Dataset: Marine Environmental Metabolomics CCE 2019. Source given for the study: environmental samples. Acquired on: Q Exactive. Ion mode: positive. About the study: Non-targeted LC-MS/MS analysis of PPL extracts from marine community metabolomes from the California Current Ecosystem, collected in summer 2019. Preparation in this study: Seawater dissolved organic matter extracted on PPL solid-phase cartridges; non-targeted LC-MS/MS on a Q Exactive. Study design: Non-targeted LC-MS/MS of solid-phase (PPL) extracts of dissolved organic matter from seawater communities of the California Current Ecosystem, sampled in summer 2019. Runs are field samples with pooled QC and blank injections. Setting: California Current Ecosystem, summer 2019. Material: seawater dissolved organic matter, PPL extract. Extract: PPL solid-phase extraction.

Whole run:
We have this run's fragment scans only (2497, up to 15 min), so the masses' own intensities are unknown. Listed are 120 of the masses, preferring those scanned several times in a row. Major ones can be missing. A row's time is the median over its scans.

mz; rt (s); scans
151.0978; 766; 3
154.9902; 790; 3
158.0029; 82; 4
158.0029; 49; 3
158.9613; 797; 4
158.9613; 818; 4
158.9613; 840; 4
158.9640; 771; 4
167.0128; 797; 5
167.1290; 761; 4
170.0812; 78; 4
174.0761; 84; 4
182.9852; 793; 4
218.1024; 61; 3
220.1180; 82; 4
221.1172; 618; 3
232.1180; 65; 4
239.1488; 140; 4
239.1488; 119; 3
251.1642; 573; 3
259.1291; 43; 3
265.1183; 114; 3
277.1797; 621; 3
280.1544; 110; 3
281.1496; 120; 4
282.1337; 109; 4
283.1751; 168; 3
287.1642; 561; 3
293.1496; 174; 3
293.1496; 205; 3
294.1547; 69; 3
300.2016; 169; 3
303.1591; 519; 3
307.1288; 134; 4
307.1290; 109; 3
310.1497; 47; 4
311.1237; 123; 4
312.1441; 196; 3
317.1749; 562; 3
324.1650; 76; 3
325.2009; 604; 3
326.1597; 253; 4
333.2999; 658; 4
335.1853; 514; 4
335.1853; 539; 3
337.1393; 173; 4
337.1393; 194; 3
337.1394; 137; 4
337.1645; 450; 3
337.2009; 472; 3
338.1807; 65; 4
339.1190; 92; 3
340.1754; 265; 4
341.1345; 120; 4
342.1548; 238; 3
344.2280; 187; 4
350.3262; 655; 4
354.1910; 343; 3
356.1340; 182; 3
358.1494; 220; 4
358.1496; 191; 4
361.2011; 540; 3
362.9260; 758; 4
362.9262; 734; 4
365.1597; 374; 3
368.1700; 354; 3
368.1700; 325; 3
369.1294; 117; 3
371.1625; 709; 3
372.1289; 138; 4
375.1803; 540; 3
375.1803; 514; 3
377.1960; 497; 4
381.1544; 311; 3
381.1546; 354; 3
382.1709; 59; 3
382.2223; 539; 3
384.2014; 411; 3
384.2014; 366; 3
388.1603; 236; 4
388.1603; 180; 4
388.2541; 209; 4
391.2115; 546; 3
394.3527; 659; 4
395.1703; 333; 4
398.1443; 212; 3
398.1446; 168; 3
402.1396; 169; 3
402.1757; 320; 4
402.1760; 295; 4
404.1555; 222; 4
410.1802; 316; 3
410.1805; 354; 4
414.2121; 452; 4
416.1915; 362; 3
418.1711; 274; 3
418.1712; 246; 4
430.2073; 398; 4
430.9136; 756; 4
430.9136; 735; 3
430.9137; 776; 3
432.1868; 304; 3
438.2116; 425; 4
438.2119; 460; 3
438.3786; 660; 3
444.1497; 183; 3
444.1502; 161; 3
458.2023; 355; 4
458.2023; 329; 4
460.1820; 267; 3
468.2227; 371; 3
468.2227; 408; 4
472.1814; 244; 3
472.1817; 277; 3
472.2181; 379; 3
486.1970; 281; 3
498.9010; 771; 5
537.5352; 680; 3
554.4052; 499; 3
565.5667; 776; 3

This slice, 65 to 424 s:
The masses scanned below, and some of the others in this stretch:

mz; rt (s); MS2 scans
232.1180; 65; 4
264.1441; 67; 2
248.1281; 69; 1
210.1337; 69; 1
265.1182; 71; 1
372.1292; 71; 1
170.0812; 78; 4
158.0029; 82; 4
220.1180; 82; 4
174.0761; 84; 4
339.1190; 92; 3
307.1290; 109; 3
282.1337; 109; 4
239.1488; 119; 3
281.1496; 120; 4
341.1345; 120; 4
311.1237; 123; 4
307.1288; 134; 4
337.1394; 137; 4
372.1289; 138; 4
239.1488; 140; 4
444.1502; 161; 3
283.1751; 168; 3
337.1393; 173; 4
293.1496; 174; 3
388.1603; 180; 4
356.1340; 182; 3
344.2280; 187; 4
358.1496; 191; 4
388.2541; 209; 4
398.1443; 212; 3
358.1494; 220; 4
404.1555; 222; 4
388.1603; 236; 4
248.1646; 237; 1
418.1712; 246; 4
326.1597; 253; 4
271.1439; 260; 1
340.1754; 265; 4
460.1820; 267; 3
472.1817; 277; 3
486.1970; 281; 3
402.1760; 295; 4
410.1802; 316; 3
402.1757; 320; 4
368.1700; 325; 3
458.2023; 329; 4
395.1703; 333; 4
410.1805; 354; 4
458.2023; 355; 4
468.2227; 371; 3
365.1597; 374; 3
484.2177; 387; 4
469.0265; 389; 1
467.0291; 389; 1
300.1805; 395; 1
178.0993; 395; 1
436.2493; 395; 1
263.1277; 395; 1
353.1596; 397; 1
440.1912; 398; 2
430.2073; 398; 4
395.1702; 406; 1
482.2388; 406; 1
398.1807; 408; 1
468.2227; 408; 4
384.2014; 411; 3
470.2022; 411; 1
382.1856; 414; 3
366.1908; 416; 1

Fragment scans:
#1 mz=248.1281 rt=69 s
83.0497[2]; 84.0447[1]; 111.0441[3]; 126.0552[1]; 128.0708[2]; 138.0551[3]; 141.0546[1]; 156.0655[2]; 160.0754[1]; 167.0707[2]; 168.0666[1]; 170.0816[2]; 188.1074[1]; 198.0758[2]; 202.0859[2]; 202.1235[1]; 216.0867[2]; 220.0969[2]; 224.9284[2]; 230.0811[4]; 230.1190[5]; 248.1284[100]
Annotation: Ion formula C14H18NO3+; adduct and structure open.
Peak assignments: 248.1284 precursor; 230.1190 C14H16NO2+ (loss of H2O); 220.0969 C12H14NO3+ (loss of C2H4); 202.1235 C13H16NO+ (loss of CH2O2); 188.1074 C12H14NO+ (loss of C2H4O2); 170.0816 C8H12NO3+ (loss of C6H6); 168.0666 C8H10NO3+ (loss of C6H8); 167.0707 C9H11O3+ (loss of C5H7N); 160.0754 C10H10NO+ (loss of C4H8O2); 156.0655 C7H10NO3+ (loss of C7H8); 141.0546 C7H9O3+; 138.0551 C7H8NO2+; 128.0708 C6H10NO2+; 126.0552 C6H8NO2+; 111.0441 C6H7O2+; 84.0447 C4H6NO+; 83.0497 C5H7O+

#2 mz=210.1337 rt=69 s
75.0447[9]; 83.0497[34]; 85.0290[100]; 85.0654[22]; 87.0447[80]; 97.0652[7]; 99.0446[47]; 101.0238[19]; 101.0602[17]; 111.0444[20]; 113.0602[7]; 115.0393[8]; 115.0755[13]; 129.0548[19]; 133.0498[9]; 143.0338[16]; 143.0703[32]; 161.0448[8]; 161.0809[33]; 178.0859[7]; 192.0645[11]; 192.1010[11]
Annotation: Ion C8H20NO5+, likely [M+NH4]+ of C8H16O5; structure open. Likely class: Organooxygen compounds.
Peak assignments: 161.0809 C7H13O4+; 143.0703 C7H11O3+; 133.0498 C5H9O4+; 129.0548 C6H9O3+; 115.0755 C6H11O2+; 115.0393 C5H7O3+; 113.0602 C6H9O2+; 111.0444 C6H7O2+; 101.0602 C5H9O2+; 101.0238 C4H5O3+; 99.0446 C5H7O2+; 97.0652 C6H9O+; 87.0447 C4H7O2+; 85.0654 C5H9O+; 85.0290 C4H5O2+; 83.0497 C5H7O+; 75.0447 C3H7O2+

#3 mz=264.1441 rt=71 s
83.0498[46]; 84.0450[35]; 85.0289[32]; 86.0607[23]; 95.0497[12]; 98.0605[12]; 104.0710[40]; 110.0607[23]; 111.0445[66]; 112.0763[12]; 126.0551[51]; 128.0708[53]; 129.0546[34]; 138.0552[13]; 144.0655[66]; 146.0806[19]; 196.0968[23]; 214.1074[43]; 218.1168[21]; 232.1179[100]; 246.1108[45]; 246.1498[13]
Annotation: Ion C11H22NO6+, likely [M+H]+ of C11H21NO6; structure open. Likely class: Organooxygen compounds.
Peak assignments: 232.1179 C10H18NO5+ (loss of CH4O); 214.1074 C10H16NO4+; 196.0968 C10H14NO3+; 144.0655 C6H10NO3+; 138.0552 C7H8NO2+; 129.0546 C6H9O3+; 128.0708 C6H10NO2+; 126.0551 C6H8NO2+; 112.0763 C6H10NO+; 111.0445 C6H7O2+; 110.0607 C6H8NO+; 104.0710 C4H10NO2+; 98.0605 C5H8NO+; 95.0497 C6H7O+; 86.0607 C4H8NO+; 85.0289 C4H5O2+; 84.0450 C4H6NO+; 83.0498 C5H7O+

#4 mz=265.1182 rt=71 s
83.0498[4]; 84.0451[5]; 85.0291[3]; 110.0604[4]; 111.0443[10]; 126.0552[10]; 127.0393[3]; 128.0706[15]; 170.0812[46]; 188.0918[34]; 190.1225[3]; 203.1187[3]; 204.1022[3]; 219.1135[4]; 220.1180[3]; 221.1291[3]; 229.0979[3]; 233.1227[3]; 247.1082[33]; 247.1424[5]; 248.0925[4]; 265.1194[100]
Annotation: Ion formula C13H17N2O4+; adduct and structure open.
Peak assignments: 265.1194 precursor; 248.0925 C13H14NO4+ (loss of NH3); 247.1082 C13H15N2O3+ (loss of H2O); 229.0979 C13H13N2O2+ (loss of 2 H2O); 221.1291 C12H17N2O2+ (loss of CO2); 219.1135 C12H15N2O2+ (loss of CH2O2); 204.1022 C12H14NO2+ (loss of CH3NO2); 203.1187 C12H15N2O+ (loss of CH2O3); 190.1225 C12H16NO+ (loss of CHNO3); 188.0918 C8H14NO4+ (loss of C5H3N); 170.0812 C8H12NO3+ (loss of C5H5NO); 128.0706 C6H10NO2+; 127.0393 C6H7O3+; 126.0552 C6H8NO2+; 111.0443 C6H7O2+; 110.0604 C6H8NO+; 85.0291 C4H5O2+; 84.0451 C4H6NO+; 83.0498 C5H7O+

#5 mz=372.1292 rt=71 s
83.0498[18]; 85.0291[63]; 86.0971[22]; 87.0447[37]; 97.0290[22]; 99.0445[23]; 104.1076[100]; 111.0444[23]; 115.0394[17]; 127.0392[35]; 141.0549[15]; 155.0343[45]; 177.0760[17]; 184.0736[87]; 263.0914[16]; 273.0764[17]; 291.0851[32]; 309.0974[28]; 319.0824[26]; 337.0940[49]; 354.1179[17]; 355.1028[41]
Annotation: Precursor ion composition C16H22NO9+; no structure assigned.
Peak assignments: 355.1028 C16H19O9+ (loss of NH3); 337.0940 C16H17O8+ (loss of H2O + NH3); 319.0824 C16H15O7+ (loss of 2 H2O + NH3); 309.0974 C15H17O7+ (loss of CH5NO2); 273.0764 C15H13O5+; 263.0914 C14H15O5+; 177.0760 C7H13O5+; 155.0343 C7H7O4+; 141.0549 C7H9O3+; 127.0392 C6H7O3+; 115.0394 C5H7O3+; 111.0444 C6H7O2+; 104.1076 C5H14NO+; 99.0445 C5H7O2+; 97.0290 C5H5O2+; 87.0447 C4H7O2+; 86.0971 C5H12N+; 85.0291 C4H5O2+; 83.0498 C5H7O+

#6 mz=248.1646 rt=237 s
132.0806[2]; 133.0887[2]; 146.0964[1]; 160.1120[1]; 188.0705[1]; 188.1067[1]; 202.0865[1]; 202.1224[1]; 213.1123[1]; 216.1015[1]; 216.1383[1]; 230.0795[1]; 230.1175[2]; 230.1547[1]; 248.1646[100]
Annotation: Ion formula C15H22NO2+; adduct and structure open.

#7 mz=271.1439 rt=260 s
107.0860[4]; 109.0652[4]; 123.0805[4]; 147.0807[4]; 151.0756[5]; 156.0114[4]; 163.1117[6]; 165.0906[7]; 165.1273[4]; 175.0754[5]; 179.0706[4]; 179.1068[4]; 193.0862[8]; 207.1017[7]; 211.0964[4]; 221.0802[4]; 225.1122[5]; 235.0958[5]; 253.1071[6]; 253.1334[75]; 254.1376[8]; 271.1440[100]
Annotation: Best ion formula, uncertain: C16H19N2O2+. This ion alone may not settle the call.

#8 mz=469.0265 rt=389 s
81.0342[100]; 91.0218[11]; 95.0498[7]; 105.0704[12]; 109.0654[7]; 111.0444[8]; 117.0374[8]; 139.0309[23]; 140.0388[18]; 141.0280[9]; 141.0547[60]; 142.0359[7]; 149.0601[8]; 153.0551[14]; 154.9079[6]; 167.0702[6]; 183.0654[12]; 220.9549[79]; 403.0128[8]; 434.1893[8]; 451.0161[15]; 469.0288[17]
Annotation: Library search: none. No confident formula. Small ions: 153.0551 C8H9O3+, 111.0444 C6H7O2+, 109.0654 C7H9O+, 105.0704 C8H9+, 95.0498 C6H7O+, 81.0342 C5H5O+.

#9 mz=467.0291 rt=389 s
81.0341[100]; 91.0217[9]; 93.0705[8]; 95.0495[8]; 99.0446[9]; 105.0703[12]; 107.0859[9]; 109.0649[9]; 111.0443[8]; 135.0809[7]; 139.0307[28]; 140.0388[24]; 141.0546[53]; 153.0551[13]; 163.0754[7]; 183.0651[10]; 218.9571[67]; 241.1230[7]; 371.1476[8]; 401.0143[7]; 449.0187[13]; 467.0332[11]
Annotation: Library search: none. No confident formula. Small ions: 153.0551 C8H9O3+, 135.0809 C9H11O+, 111.0443 C6H7O2+, 109.0649 C7H9O+, 107.0859 C8H11+, 105.0703 C8H9+, 99.0446 C5H7O2+, 95.0495 C6H7O+, 93.0705 C7H9+, 81.0341 C5H5O+.

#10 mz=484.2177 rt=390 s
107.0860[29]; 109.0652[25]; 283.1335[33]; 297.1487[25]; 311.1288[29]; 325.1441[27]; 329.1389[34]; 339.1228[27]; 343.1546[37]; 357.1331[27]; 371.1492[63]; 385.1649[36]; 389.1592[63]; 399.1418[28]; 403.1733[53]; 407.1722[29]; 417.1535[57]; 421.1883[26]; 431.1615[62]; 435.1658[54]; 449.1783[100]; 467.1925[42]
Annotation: Ion C23H34NO10+, likely [M+NH4]+ of C23H30O10; structure open.
Peak assignments: 467.1925 C23H31O10+ (loss of NH3); 435.1658 C22H27O9+; 421.1883 C22H29O8+ (loss of CH5NO2); 407.1722 C21H27O8+ (loss of C2H7NO2); 385.1649 C22H25O6+; 371.1492 C21H23O6+; 343.1546 C20H23O5+; 339.1228 C20H19O5+; 325.1441 C20H21O4+; 109.0652 C7H9O+; 107.0860 C8H11+

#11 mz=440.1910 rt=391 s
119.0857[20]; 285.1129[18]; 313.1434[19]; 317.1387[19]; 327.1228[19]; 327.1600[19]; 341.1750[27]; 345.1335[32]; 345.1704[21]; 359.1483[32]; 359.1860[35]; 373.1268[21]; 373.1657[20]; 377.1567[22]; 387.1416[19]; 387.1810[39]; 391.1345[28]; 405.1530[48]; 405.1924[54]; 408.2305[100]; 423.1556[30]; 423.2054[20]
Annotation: Ion formula C21H30NO9+; adduct and structure open. A better scan would help confirm this.

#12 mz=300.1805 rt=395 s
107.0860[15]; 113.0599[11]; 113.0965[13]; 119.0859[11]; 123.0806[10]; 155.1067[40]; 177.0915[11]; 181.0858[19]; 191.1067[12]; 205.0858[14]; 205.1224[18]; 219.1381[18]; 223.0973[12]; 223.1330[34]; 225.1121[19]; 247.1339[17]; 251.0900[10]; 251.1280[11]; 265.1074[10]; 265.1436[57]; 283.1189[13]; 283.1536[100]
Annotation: Ion C15H26NO5+, likely [M+NH4]+ of C15H22O5; structure open.
Peak assignments: 265.1436 C15H21O4+ (loss of H2O + NH3); 251.1280 C14H19O4+; 247.1339 C15H19O3+ (loss of 2 H2O + NH3); 225.1121 C12H17O4+ (loss of C3H9NO); 223.1330 C13H19O3+ (loss of C2H7NO2); 223.0973 C12H15O4+; 219.1381 C14H19O2+; 205.1224 C13H17O2+; 205.0858 C12H13O3+; 191.1067 C12H15O2+; 181.0858 C10H13O3+; 155.1067 C9H15O2+; 123.0806 C8H11O+; 119.0859 C9H11+; 113.0965 C7H13O+; 113.0599 C6H9O2+; 107.0860 C8H11+

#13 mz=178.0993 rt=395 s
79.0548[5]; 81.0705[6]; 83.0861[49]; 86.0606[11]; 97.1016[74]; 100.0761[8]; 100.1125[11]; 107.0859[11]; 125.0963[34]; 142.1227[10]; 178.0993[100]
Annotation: Tentatively 8-chlorooctanamide, NC(=O)CCCCCCCCl (C8H16ClNO, [M+H]+). Likely class: Fatty Acyls.
Possible structures for C8H16ClNO [M+H]+ (probability): 8-chlorooctanamide, NC(=O)CCCCCCCCl, p=64%; none of these, p=36%
Peak assignments: 178.0993 precursor; 142.1227 C8H16NO+ (loss of HCl); 100.1125 C6H14N+ (loss of C2H3ClO); 100.0761 C5H10NO+ (loss of C3H7Cl); 97.1016 C7H13+ (loss of CH4ClNO); 86.0606 C4H8NO+ (loss of C4H9Cl); 83.0861 C6H11+ (loss of C2H6ClNO); 81.0705 C6H9+; 79.0548 C6H7+

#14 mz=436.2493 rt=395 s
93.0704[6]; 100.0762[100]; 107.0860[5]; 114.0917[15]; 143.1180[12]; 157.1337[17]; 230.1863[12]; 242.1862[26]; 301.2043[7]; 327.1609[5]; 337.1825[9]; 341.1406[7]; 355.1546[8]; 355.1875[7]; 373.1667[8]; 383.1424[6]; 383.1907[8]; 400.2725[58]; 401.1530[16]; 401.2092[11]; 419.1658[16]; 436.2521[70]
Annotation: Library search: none. No confident formula. Small ions: 114.0917 C6H12NO+, 107.0860 C8H11+, 100.0762 C5H10NO+, 93.0704 C7H9+.

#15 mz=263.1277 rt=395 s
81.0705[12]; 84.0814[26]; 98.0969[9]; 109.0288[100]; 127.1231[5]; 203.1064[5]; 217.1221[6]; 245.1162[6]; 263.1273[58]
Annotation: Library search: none. No confident formula. Small ions: 127.1231 C7H15N2+, 109.0288 C6H5O2+, 98.0969 C6H12N+, 84.0814 C5H10N+, 81.0705 C6H9+.

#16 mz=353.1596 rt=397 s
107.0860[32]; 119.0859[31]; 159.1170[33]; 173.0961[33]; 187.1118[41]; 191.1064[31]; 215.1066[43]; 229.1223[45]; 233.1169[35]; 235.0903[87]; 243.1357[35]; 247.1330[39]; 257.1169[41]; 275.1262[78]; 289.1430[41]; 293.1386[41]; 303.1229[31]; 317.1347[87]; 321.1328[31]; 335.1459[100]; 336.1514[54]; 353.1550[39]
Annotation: Best ion formula, uncertain: C18H25O7+.
Peak assignments: 303.1229 C17H19O5+; 293.1386 C16H21O5+ (loss of C2H4O2); 247.1330 C15H19O3+; 229.1223 C15H17O2+; 215.1066 C14H15O2+; 191.1064 C12H15O2+; 187.1118 C13H15O+; 159.1170 C12H15+; 119.0859 C9H11+; 107.0860 C8H11+

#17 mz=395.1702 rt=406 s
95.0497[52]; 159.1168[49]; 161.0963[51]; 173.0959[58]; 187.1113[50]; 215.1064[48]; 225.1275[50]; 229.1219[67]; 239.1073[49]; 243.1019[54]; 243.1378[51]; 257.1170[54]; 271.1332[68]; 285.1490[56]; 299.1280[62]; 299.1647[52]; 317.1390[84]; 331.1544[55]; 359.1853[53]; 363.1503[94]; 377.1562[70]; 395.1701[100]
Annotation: Ion C20H27O8+, likely [M+H]+ of C20H26O8; structure open.
Peak assignments: 395.1701 precursor; 331.1544 C19H23O5+ (loss of CH2O2 + H2O); 317.1390 C18H21O5+ (loss of C2H6O3); 299.1647 C19H23O3+ (loss of CH4O5); 299.1280 C18H19O4+; 285.1490 C18H21O3+; 271.1332 C17H19O3+; 243.1019 C15H15O3+; 225.1275 C16H17O+; 161.0963 C11H13O+; 159.1168 C12H15+; 95.0497 C6H7O+

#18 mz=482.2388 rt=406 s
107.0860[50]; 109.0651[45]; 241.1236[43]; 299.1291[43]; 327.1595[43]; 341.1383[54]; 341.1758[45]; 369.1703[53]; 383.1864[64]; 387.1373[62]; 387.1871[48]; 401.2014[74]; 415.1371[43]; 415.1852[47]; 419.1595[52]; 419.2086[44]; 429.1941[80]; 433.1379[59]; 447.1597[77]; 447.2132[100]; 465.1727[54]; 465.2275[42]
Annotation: Ion formula C24H36NO9+; adduct and structure open.

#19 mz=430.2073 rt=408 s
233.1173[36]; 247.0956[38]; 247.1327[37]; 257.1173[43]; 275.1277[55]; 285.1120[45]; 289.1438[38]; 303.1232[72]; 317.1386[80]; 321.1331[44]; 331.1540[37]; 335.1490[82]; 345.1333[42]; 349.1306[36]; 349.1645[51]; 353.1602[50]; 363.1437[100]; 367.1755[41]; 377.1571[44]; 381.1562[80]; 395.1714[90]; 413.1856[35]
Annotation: Ion C20H32NO9+, likely [M+NH4]+ of C20H28O9; structure open.
Peak assignments: 395.1714 C20H27O8+ (loss of H2O + NH3); 381.1562 C19H25O8+; 367.1755 C19H27O7+ (loss of CH5NO2); 353.1602 C18H25O7+ (loss of C2H7NO2); 349.1645 C19H25O6+; 349.1306 C18H21O7+; 345.1333 C19H21O6+; 335.1490 C18H23O6+; 331.1540 C19H23O5+; 317.1386 C18H21O5+; 303.1232 C17H19O5+; 289.1438 C17H21O4+; 233.1173 C14H17O3+

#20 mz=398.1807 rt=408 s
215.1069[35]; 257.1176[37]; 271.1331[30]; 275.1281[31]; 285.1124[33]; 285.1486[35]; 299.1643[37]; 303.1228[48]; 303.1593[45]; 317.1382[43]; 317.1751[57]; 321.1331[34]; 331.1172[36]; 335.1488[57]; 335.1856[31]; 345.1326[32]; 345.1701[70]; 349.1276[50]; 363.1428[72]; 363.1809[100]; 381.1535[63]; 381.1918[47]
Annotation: Ion C19H28NO8+, likely [M+NH4]+ of C19H24O8; structure open.

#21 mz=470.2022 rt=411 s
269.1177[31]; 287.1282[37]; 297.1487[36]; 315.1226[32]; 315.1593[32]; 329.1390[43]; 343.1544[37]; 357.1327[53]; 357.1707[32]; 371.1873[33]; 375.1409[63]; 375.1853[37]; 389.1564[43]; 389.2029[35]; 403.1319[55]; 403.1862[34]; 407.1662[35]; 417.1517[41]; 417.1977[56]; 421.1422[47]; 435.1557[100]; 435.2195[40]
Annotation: Ion formula C22H32NO10+; adduct and structure open. A better scan would help confirm this.

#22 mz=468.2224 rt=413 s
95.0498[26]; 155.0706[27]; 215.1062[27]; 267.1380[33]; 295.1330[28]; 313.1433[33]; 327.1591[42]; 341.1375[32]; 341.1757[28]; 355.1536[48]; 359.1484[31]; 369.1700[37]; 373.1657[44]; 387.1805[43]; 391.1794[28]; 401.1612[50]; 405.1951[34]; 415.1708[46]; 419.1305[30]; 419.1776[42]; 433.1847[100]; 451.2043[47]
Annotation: Ion C23H34NO9+, likely [M+NH4]+ of C23H30O9; structure open. A better scan would help confirm this.
Peak assignments: 401.1612 C22H25O7+; 387.1805 C22H27O6+; 373.1657 C21H25O6+; 369.1700 C22H25O5+; 341.1757 C21H25O4+; 327.1591 C20H23O4+; 155.0706 C8H11O3+; 95.0498 C6H7O+

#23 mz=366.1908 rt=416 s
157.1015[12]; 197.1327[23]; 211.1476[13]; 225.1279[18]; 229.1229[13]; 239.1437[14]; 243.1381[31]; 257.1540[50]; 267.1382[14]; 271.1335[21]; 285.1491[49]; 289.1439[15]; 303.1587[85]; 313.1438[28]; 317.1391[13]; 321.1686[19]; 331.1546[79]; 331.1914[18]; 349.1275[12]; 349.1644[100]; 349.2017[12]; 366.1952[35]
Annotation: Ion C19H28NO6+, likely [M+NH4]+ of C19H24O6; structure open.
Peak assignments: 366.1952 precursor; 331.1546 C19H23O5+ (loss of H2O + NH3); 317.1391 C18H21O5+; 313.1438 C19H21O4+ (loss of 2 H2O + NH3); 289.1439 C17H21O4+ (loss of C2H7NO2); 285.1491 C18H21O3+; 271.1335 C17H19O3+; 267.1382 C18H19O2+; 257.1540 C17H21O2+; 243.1381 C16H19O2+; 239.1437 C17H19O+; 229.1229 C15H17O2+; 225.1279 C16H17O+; 197.1327 C15H17+; 157.1015 C12H13+

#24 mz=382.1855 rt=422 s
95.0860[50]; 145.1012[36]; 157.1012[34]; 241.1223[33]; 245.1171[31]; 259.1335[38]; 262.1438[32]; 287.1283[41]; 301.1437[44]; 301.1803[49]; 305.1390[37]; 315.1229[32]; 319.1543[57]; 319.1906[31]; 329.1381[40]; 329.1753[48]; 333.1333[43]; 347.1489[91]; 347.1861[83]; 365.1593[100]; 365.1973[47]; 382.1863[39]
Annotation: Ion formula C19H28NO7+; adduct and structure open.
Peak assignments: 382.1863 precursor; 347.1489 C19H23O6+ (loss of H2O + NH3); 333.1333 C18H21O6+; 319.1543 C18H23O5+ (loss of CH5NO2); 315.1229 C18H19O5+; 305.1390 C17H21O5+ (loss of C2H7NO2); 301.1437 C18H21O4+; 287.1283 C17H19O4+; 262.1438 C15H20NO3+; 259.1335 C16H19O3+; 241.1223 C16H17O2+; 157.1012 C12H13+; 95.0860 C7H11+

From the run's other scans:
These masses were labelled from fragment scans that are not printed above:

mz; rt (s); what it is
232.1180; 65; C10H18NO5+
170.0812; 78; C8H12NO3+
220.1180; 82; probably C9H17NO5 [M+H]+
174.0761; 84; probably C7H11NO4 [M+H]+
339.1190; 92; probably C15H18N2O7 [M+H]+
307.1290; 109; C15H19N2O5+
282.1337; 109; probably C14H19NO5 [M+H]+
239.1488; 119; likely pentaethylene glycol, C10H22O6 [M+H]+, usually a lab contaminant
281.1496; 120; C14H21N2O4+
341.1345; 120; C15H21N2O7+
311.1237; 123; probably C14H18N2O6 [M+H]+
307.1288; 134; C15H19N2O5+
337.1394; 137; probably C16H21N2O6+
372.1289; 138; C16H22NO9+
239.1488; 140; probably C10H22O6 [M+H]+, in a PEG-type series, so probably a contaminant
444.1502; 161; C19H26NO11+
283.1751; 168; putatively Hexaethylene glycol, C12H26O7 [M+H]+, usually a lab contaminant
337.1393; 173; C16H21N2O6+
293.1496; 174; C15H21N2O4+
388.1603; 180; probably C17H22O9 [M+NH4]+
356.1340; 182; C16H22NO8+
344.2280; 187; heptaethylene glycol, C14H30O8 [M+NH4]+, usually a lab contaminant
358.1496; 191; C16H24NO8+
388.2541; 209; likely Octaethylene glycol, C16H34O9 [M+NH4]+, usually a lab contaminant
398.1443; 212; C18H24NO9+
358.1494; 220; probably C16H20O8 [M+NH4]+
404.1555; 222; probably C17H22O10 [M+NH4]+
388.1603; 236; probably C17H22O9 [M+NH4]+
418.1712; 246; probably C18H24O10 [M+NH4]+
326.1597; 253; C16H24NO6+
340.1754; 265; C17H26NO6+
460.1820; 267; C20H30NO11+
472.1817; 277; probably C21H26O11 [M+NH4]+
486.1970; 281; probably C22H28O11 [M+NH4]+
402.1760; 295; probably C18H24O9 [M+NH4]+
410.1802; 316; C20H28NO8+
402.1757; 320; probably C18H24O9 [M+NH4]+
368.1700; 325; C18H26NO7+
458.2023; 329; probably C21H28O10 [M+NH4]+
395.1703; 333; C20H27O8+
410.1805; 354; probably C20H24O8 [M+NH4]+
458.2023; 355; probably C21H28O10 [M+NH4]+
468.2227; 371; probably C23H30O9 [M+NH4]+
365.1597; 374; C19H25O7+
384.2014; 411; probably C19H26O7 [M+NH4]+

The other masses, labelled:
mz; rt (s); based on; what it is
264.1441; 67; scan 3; probably C11H21NO6 [M+H]+
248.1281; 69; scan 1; C14H18NO3+
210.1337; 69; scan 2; probably C8H16O5 [M+NH4]+
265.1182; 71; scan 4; C13H17N2O4+
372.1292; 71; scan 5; C16H22NO9+
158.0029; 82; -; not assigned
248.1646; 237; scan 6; probably C15H22NO2+
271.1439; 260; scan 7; tentatively C16H19N2O2+
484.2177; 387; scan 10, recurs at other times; probably C23H30O10 [M+NH4]+ (perhaps background, or a peak's tail)
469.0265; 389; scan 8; not assigned
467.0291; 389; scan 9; not assigned
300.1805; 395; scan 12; probably C15H22O5 [M+NH4]+
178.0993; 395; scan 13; tentatively 8-chlorooctanamide, C8H16ClNO [M+H]+
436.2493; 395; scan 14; not assigned
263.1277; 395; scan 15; not assigned
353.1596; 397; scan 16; tentatively C18H25O7+
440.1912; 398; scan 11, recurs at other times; probably C21H30NO9+ (perhaps background, or a peak's tail)
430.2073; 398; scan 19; probably C20H28O9 [M+NH4]+
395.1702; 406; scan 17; probably C20H26O8 [M+H]+
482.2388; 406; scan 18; probably C24H36NO9+
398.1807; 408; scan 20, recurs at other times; probably C19H24O8 [M+NH4]+ (perhaps background, or a peak's tail)
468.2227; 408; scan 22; probably C23H30O9 [M+NH4]+
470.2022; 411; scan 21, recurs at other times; probably C22H32NO10+ (perhaps background, or a peak's tail)
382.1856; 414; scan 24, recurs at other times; C19H28NO7+ (perhaps background, or a peak's tail)
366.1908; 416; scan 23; probably C19H24O6 [M+NH4]+